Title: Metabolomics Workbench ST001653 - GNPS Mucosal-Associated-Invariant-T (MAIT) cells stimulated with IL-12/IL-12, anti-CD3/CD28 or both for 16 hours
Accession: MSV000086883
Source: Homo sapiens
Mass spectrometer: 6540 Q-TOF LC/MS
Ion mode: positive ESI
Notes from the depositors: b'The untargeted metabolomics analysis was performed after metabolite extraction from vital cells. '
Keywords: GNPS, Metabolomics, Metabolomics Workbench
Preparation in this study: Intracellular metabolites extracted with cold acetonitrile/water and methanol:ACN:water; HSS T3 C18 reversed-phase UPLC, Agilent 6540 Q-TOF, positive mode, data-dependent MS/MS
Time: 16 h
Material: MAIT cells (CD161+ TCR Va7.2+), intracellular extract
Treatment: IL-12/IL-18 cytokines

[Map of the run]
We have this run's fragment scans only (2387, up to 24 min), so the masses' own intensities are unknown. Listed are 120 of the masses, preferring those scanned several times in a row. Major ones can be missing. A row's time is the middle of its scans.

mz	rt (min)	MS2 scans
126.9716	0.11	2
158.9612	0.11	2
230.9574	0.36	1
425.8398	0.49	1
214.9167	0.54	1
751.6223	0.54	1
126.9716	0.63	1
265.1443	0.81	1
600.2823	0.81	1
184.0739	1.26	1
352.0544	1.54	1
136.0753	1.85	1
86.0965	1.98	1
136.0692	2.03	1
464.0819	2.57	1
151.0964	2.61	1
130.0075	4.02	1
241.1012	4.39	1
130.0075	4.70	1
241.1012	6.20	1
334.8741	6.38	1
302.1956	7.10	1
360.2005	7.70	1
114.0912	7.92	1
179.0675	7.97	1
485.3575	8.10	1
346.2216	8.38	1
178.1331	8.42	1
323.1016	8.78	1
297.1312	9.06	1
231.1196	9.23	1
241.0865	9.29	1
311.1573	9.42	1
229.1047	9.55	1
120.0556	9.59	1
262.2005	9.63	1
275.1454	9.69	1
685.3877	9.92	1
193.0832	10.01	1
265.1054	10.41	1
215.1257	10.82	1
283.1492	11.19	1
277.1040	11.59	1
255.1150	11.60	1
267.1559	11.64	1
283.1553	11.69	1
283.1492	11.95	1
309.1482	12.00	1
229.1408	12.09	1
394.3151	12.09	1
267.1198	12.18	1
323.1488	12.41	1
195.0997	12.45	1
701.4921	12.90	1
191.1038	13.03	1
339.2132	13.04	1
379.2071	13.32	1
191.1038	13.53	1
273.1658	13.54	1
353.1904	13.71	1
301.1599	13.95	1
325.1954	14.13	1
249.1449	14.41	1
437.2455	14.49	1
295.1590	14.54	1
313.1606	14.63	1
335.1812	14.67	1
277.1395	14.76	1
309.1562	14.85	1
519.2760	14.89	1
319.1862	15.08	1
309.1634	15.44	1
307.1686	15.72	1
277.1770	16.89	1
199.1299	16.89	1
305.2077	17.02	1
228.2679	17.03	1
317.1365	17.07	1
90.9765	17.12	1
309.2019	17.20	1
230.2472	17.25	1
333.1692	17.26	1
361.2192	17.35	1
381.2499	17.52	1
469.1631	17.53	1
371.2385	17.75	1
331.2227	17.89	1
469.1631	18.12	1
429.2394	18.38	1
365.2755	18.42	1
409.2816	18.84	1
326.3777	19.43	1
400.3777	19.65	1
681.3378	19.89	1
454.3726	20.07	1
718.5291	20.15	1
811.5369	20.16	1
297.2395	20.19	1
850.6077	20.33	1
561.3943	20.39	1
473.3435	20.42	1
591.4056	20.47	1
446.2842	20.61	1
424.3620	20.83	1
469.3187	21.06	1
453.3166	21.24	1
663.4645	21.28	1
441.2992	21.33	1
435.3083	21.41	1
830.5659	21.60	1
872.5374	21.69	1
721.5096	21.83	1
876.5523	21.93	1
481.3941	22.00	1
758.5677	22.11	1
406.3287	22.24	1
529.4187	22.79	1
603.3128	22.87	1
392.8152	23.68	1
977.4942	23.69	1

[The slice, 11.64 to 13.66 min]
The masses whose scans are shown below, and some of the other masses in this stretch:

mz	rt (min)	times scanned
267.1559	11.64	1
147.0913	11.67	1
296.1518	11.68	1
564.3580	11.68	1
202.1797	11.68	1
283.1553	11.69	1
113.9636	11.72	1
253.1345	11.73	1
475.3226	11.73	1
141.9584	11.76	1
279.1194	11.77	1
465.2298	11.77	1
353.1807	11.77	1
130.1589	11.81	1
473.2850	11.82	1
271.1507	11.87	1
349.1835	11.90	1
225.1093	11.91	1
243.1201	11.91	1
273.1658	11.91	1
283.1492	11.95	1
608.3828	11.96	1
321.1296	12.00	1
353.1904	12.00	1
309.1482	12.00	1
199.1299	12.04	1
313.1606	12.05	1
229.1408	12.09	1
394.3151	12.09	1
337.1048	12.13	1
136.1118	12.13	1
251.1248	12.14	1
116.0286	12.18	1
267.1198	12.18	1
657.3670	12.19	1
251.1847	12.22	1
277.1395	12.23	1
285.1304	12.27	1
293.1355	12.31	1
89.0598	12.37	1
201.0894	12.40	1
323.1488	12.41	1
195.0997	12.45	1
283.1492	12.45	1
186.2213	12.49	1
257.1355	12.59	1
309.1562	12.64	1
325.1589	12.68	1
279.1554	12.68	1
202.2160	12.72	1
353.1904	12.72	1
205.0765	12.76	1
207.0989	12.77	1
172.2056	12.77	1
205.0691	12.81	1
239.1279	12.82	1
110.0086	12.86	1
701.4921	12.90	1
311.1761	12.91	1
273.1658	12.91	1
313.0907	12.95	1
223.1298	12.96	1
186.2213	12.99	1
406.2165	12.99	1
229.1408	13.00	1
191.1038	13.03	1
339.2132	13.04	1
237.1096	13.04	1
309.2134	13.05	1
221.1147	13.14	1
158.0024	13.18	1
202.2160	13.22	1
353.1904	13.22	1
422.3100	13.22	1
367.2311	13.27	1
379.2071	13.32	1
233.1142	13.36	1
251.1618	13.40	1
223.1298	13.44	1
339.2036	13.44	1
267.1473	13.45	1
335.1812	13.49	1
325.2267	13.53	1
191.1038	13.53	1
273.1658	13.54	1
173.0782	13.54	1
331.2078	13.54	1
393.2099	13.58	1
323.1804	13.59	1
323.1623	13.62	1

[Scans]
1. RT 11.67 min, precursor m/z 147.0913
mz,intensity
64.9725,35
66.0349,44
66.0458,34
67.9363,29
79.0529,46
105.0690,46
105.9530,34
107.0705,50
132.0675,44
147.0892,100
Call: No formula scored well. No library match.

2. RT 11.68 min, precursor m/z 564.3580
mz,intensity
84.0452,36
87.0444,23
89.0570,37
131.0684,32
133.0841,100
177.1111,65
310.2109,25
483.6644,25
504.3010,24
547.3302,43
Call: Ion formula probably C24H54NO13+. Some main peaks are unassigned, so the spectrum may be mixed.

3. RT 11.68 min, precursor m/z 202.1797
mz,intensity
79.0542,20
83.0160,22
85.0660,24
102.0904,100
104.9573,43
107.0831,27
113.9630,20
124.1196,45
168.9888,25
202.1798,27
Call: [M+H]+ of C11H23NO2; a weak lead is 4-Hydroxy-1-(2-hydroxyethyl)-2,2,6,6-tetramethylpiperidine, CC1(C)CC(O)CC(C)(C)N1CCO or something close to it. Some main peaks are unassigned, so the spectrum may be mixed.

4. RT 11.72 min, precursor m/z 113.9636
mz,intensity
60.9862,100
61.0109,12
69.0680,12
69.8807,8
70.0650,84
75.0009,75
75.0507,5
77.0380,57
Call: Likely inorganic or metal-containing ion. A better scan would help confirm this. (p = 0.72)

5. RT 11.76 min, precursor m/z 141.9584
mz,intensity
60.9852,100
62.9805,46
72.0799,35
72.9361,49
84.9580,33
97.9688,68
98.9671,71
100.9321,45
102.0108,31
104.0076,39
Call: Likely inorganic or metal-containing ion. (p = 0.80)

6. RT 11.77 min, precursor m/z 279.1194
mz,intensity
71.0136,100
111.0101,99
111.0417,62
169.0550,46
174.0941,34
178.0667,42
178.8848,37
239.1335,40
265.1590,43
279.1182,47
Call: No formula scored well. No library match.

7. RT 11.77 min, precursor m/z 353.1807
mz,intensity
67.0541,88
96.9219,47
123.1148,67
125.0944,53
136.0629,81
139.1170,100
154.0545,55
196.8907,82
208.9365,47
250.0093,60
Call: No formula scored well. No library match.

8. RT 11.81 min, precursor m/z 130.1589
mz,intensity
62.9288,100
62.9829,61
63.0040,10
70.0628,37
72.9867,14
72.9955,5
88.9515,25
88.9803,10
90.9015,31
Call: Ion formula probably C8H20N+. Some main peaks are unassigned, so the spectrum may be mixed.

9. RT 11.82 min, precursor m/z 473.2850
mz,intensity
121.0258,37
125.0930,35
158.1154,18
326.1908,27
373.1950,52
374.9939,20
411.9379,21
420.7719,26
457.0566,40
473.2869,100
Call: No formula scored well. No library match.

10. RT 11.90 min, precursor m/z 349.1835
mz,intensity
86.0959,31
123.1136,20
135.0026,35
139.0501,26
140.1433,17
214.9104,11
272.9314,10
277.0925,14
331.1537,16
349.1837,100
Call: No formula scored well. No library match.

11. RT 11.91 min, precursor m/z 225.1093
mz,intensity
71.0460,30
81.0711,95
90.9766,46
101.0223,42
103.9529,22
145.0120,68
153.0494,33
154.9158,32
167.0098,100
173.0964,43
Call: No formula scored well. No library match.

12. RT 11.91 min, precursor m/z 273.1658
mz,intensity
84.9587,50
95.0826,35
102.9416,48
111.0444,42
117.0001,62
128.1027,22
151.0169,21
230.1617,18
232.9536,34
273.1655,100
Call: No formula scored well. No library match.

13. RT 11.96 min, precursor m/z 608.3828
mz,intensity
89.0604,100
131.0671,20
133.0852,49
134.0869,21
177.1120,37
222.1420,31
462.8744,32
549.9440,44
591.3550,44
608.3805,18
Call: [M+NH4]+ of C26H54O14: HO-PEG13-OH, OCCOCCOCCOCCOCCOCCOCCOCCOCCOCCOCCOCCOCCO. (p = 1.00). Likely class: Organooxygen compounds.
Peaks:
  89.0604: C4H9O2+ (*CCOCCO)
  133.0852: C6H13O3+ (*CCOCCOCCO)
  177.1120: C8H17O4+ (*CCOCCOCCOCCO)
  591.3550: C26H55O14+ (loss of NH3)
  608.3805: C26H58NO14+ precursor
Structure candidates for C26H54O14 [M+NH4]+, most likely first:
  HO-PEG13-OH, OCCOCCOCCOCCOCCOCCOCCOCCOCCOCCOCCOCCOCCO: 1.00
  not listed: 0.00

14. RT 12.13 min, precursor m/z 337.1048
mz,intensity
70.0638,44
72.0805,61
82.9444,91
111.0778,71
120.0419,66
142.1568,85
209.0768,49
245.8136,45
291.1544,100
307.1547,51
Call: No formula scored well. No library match.

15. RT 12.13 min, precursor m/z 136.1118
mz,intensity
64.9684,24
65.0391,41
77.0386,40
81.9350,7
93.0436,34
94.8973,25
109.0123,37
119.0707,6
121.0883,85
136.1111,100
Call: Ion formula C9H14N+; adduct and structure open. (p = 0.94).
Peaks:
  65.0391: C5H5+ (loss of C4H9N)
  77.0386: C6H5+ (loss of C3H9N)
  121.0883: C8H11N+•
  136.1111: C9H14N+ precursor

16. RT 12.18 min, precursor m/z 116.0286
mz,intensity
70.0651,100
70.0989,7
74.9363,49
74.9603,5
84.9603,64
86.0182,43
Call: Neutral losses: CH2O to 86.0182. No formula scored well. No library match.

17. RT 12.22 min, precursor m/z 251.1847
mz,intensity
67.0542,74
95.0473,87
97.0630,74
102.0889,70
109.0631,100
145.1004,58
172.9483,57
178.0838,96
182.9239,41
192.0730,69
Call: No formula scored well. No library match.

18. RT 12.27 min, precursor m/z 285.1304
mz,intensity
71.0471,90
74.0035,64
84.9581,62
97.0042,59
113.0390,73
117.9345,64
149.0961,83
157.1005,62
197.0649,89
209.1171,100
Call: No formula scored well. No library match.

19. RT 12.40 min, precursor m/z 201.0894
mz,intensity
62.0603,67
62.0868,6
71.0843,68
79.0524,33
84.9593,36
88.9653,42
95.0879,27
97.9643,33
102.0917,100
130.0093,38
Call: No formula scored well. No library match.

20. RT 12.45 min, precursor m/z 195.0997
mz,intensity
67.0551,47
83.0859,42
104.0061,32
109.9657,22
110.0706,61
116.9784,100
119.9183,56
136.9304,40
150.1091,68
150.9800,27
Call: No formula scored well. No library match.

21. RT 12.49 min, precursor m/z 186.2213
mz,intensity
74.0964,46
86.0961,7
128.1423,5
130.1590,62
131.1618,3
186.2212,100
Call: Ion formula C12H28N+; adduct and structure open. (p = 0.99). Likely class: Organonitrogen compounds.
Peaks:
  74.0964: C4H12N+
  86.0961: C5H12N+
  128.1423: C8H18N+ (loss of C4H10)
  130.1590: C8H20N+ (loss of C4H8)
  186.2212: C12H28N+ precursor

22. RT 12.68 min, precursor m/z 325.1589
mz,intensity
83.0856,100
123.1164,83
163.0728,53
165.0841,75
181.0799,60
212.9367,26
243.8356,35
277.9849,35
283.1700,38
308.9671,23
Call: No formula scored well. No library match.

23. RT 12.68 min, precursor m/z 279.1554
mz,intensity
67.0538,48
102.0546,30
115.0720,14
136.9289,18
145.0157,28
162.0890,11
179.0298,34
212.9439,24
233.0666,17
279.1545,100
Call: No formula scored well. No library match.

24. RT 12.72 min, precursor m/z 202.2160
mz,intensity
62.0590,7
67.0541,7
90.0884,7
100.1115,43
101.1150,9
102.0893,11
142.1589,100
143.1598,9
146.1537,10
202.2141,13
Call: Ion C12H28NO+, likely [M+H]+ of C12H27NO; structure open. (p = 0.93). Likely class: Organonitrogen compounds.
Peaks:
  62.0590: C2H8NO+
  67.0541: C5H7+
  100.1115: C6H14N+
  142.1589: C9H20N+ (loss of C3H8O)
  146.1537: C8H20NO+ (loss of C4H8)
  202.2141: C12H28NO+ precursor
Structure candidates for C12H27NO [M+H]+, most likely first:
  4-(dibutylamino)butan-2-ol, CCCCN(CCCC)CCC(C)O (in silico): 0.11
  not listed: 0.89

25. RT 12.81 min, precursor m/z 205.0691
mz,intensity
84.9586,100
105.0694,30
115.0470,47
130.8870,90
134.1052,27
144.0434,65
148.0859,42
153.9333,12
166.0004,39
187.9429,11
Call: No formula scored well. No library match.

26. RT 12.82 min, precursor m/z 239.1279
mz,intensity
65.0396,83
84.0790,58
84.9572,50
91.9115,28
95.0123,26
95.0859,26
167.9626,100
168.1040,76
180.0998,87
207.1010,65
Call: Neutral losses: CH4O to 207.1010. No formula scored well. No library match.

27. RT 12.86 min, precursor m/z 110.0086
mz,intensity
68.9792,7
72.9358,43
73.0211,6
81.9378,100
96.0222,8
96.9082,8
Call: Likely inorganic or metal-containing ion. (p = 0.80)

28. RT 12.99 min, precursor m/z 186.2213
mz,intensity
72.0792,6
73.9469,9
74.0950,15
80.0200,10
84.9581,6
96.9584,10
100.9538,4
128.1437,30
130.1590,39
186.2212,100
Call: Ion formula C12H28N+; adduct and structure open. (p = 1.00). Likely class: Organonitrogen compounds.
Peaks:
  128.1437: C8H18N+ (loss of C4H10)
  130.1590: C8H20N+ (loss of C4H8)
  186.2212: C12H28N+ precursor

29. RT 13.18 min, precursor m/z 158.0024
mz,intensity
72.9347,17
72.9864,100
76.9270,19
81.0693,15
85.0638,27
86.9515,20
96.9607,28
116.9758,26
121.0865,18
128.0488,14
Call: No formula scored well. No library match.

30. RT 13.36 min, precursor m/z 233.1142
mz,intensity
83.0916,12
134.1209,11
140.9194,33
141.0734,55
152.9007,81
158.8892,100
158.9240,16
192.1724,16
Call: Ion formula probably C12H18NaO3+. Possibly formed in the source. Some main peaks are unassigned, so the spectrum may be mixed.

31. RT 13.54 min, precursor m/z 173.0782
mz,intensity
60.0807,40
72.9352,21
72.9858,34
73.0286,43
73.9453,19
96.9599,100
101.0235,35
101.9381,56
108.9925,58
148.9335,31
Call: No formula scored well. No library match.

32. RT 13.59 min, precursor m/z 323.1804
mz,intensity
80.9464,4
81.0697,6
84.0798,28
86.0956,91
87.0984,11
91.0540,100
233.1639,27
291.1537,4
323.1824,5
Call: Formula candidates: C13H27N2O7+, score 0.19. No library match.

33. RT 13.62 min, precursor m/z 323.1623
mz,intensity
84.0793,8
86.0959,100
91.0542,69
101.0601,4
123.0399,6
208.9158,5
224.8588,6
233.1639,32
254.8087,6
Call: No formula scored well. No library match.

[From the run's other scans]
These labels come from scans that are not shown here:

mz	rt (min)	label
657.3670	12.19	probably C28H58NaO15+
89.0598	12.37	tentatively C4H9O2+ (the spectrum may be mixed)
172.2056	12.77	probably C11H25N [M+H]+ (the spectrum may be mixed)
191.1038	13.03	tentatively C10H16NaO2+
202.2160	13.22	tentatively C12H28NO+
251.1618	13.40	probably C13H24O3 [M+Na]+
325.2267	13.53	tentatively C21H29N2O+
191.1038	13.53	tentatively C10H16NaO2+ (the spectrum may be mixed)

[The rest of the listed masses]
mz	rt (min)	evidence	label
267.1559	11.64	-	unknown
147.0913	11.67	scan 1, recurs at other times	unknown (perhaps background, or a peak's tail)
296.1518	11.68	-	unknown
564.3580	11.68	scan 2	tentatively C24H54NO13+ (the spectrum may be mixed)
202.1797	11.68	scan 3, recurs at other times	tentatively 4-Hydroxy-1-(2-hydroxyethyl)-2,2,6,6-tetramethylpiperidine or an isomer, C11H23NO2 [M+H]+ (the spectrum may be mixed), usually a lab contaminant (perhaps background, or a peak's tail)
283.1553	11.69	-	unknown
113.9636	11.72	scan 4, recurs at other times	probably an inorganic or metal-containing ion (perhaps background, or a peak's tail)
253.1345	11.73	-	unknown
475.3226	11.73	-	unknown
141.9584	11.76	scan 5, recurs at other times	probably an inorganic or metal-containing ion (perhaps background, or a peak's tail)
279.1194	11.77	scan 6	unknown
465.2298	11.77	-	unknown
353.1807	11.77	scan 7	unknown
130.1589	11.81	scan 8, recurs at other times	tentatively C8H20N+ (the spectrum may be mixed) (perhaps background, or a peak's tail)
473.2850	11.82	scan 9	unknown
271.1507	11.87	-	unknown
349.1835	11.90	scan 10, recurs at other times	unknown (perhaps background, or a peak's tail)
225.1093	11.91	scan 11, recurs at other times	unknown (perhaps background, or a peak's tail)
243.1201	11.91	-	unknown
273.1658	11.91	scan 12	unknown
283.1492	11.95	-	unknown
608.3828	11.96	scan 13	HO-PEG13-OH, C26H54O14 [M+NH4]+, usually a lab contaminant
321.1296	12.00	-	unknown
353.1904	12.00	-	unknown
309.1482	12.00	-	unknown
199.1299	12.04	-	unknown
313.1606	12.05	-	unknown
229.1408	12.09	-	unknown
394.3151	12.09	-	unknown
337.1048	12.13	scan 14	unknown
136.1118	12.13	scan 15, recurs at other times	C9H14N+ (perhaps background, or a peak's tail)
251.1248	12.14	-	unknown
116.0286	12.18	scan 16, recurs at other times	unknown (perhaps background, or a peak's tail)
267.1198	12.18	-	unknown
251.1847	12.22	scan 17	unknown
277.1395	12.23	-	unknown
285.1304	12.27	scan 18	unknown
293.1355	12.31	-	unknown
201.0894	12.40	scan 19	unknown
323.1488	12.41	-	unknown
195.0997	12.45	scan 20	unknown
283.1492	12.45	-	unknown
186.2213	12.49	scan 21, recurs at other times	C12H28N+ (perhaps background, or a peak's tail)
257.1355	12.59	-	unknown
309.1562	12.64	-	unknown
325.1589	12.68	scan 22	unknown
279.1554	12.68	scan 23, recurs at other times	unknown (perhaps background, or a peak's tail)
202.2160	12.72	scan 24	probably C12H27NO [M+H]+
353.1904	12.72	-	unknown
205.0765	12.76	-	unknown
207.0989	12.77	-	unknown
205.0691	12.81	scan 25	unknown
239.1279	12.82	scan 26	unknown
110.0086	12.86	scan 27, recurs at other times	probably an inorganic or metal-containing ion (perhaps background, or a peak's tail)
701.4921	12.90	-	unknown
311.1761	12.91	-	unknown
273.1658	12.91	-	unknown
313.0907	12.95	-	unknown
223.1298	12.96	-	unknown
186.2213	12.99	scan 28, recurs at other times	C12H28N+ (perhaps background, or a peak's tail)
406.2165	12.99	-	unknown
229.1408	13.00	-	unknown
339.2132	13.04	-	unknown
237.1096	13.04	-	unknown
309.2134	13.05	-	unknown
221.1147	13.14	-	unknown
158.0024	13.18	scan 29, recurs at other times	unknown (perhaps background, or a peak's tail)
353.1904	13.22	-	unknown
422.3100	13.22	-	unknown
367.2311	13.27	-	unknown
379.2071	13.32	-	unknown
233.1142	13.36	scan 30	tentatively C12H18NaO3+ (the spectrum may be mixed)
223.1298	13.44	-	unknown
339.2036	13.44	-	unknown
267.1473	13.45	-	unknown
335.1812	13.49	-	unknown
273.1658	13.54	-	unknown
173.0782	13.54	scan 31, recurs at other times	unknown (perhaps background, or a peak's tail)
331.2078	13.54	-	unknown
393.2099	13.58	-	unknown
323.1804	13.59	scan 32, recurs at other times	unknown (perhaps background, or a peak's tail)
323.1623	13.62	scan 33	unknown